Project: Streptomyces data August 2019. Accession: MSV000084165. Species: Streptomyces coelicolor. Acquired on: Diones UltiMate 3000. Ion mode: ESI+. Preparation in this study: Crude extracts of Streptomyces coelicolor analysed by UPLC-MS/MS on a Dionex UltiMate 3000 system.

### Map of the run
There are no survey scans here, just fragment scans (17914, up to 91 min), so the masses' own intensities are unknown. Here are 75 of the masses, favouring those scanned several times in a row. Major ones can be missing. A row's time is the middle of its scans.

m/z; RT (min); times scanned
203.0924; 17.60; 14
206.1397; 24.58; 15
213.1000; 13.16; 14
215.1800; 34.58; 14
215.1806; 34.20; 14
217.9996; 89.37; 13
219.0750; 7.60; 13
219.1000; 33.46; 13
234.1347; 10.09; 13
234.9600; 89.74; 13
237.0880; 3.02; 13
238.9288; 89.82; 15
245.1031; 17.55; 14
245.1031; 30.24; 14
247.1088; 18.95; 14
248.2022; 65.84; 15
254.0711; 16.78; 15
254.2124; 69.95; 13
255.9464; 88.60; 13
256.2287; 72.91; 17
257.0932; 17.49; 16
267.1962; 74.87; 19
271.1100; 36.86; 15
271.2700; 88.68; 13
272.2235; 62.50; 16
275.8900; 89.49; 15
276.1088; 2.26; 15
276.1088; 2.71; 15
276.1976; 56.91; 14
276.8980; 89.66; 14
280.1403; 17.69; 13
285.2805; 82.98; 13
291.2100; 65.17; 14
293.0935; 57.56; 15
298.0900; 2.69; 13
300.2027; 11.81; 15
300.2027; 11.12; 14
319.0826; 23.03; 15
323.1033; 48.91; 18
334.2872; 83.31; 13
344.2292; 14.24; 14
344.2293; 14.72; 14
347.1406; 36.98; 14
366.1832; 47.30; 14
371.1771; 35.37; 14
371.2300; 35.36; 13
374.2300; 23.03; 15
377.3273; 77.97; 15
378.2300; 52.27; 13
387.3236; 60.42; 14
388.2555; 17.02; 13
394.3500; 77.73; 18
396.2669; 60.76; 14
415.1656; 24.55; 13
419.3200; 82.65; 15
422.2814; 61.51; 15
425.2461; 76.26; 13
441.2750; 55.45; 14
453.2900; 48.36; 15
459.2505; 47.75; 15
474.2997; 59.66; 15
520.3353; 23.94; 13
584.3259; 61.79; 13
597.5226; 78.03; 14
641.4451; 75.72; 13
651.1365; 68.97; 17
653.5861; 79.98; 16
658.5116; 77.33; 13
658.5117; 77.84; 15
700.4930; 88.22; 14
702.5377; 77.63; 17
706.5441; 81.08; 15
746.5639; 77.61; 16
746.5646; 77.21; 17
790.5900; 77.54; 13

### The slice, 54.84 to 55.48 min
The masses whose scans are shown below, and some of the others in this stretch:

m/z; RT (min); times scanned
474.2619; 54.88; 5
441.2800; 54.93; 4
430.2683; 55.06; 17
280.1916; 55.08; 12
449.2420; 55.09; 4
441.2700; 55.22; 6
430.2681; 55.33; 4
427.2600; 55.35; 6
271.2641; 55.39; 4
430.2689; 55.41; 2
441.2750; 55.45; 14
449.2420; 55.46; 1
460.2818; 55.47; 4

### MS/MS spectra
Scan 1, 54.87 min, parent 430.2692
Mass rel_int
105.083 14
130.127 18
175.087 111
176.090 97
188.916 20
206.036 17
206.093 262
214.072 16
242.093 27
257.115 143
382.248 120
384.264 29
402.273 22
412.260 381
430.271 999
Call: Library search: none. Tentative formulas, best first: C22H37N3NaO4+, score 0.14. Mass differences fit H2O to 412.260.

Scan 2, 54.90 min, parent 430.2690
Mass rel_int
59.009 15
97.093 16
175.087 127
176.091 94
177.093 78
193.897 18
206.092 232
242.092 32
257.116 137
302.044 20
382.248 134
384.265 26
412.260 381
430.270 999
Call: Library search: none. Tentative formulas, best first: C22H37N3NaO4+, score 0.20. Mass differences fit H2O to 412.260.

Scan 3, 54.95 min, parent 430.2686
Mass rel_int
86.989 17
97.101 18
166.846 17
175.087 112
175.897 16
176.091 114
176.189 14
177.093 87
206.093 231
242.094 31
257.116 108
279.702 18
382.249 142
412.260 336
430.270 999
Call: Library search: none. No confident formula. Mass differences fit H2O to 412.260. By mass alone: 97.101 C7H13+.

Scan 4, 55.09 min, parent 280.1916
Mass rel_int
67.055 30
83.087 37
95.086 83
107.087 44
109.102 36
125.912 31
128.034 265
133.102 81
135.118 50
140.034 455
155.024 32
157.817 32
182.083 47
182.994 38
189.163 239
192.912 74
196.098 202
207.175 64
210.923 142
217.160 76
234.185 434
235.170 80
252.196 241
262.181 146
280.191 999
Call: The ion is C16H26NO3+.
Peak assignments: 280.191 C16H26NO3+ precursor; 262.181 C16H24NO2+ (loss of H2O); 235.170 C15H23O2+ (loss of CH3NO); 217.160 C15H21O+ (loss of CH5NO2); 207.175 C14H23O+ (loss of C2H3NO2); 196.098 C10H14NO3+ (loss of C6H12); 182.083 C9H12NO3+ (loss of C7H14); 140.034 C6H6NO3+; 135.118 C10H15+; 133.102 C10H13+; 128.034 C5H6NO3+; 109.102 C8H13+; 107.087 C8H11+; 95.086 C7H11+; 83.087 C6H11+; 67.055 C5H7+

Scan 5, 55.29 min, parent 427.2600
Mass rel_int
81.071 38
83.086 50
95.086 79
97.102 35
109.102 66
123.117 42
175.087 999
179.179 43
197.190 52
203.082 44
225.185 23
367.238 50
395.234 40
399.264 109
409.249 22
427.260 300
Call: Best ion formula, uncertain: C25H35N2O4+. This scan alone may not settle the call.
Peak assignments: 427.260 C25H35N2O4+ precursor; 175.087 C10H11N2O+; 123.117 C9H15+; 109.102 C8H13+; 95.086 C7H11+; 83.086 C6H11+
Chance of each structure for C25H34N2O4 [M+H]+: CCCCCCCCCCCC1=C(O)C(=O)C=C(Nc2ccc(NC(C)=O)cc2)C1=O (0.26); something else (0.74)

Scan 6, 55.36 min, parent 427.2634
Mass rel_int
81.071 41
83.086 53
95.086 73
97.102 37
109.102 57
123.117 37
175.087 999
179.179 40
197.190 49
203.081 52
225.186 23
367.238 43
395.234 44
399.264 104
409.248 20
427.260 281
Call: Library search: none. No confident formula. By mass alone: 109.102 C8H13+, 95.086 C7H11+, 83.086 C6H11+.

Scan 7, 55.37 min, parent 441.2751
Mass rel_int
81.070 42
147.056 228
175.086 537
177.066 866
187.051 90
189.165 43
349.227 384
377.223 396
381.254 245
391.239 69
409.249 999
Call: Best ion formula, uncertain: C26H37N2O4+.

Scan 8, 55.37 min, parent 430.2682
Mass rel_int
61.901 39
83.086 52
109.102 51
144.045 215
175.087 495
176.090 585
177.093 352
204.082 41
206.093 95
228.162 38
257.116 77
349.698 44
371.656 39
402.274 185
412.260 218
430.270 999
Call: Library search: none. No confident formula. Mass differences fit CO to 402.274. By mass alone: 144.045 C9H6NO+, 109.102 C8H13+, 83.086 C6H11+.

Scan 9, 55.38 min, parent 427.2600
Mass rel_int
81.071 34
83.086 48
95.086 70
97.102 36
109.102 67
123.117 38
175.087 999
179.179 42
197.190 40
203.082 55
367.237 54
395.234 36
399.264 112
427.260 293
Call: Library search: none. No confident formula. By mass alone: 109.102 C8H13+, 95.086 C7H11+.

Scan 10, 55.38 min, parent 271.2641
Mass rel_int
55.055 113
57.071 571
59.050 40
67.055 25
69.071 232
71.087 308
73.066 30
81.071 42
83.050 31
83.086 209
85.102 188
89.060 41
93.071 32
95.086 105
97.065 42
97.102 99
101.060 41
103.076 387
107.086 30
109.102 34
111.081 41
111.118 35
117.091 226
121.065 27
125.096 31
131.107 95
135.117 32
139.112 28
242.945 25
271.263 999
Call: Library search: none. No confident formula. By mass alone: 131.107 C7H15O2+, 117.091 C6H13O2+, 111.118 C8H15+, 103.076 C5H11O2+, 101.060 C5H9O2+, 97.102 C7H13+, 89.060 C4H9O2+, 85.102 C6H13+, 83.086 C6H11+, 73.066 C4H9O+, 69.071 C5H9+.

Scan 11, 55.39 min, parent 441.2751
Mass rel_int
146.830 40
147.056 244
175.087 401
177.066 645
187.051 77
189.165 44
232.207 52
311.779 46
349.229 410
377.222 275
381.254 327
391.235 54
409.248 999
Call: Best ion formula, uncertain: C26H37N2O4+.

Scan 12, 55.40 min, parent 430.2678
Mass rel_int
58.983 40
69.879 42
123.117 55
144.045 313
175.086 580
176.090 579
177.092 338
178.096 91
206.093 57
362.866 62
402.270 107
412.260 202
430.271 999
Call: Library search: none. No confident formula. By mass alone: 144.045 C9H6NO+, 123.117 C9H15+.

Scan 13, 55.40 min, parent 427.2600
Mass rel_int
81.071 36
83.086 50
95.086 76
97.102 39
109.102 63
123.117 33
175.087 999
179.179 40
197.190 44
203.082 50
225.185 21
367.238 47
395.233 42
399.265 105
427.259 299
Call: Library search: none. Tentative formulas, best first: C21H41NaO5P+, score 0.14. Mass differences fit CO to 399.265. By mass alone: 109.102 C8H13+, 95.086 C7H11+, 83.086 C6H11+.

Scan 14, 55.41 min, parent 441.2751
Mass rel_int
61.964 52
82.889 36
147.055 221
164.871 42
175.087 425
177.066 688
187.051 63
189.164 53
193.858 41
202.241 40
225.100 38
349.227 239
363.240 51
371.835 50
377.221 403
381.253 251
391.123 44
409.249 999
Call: Best ion formula, uncertain: C26H37N2O4+.

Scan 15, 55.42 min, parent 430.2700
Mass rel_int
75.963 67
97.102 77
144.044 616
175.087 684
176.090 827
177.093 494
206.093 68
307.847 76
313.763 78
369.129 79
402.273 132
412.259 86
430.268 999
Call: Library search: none. No confident formula. Mass differences fit H2O to 412.259. By mass alone: 97.102 C7H13+.

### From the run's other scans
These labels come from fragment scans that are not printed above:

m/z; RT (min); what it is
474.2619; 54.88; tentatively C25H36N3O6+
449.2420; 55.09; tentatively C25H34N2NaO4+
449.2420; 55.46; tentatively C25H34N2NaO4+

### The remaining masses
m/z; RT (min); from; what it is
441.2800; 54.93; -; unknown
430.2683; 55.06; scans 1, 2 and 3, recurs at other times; unknown (perhaps background, or a peak's tail)
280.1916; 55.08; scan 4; C16H26NO3+
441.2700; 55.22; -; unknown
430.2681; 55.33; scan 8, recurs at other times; unknown (perhaps background, or a peak's tail)
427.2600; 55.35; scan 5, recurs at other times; tentatively C25H35N2O4+ (perhaps background, or a peak's tail)
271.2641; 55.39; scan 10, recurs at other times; unknown (perhaps background, or a peak's tail)
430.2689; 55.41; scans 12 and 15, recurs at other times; unknown (perhaps background, or a peak's tail)
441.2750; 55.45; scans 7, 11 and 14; tentatively C26H37N2O4+
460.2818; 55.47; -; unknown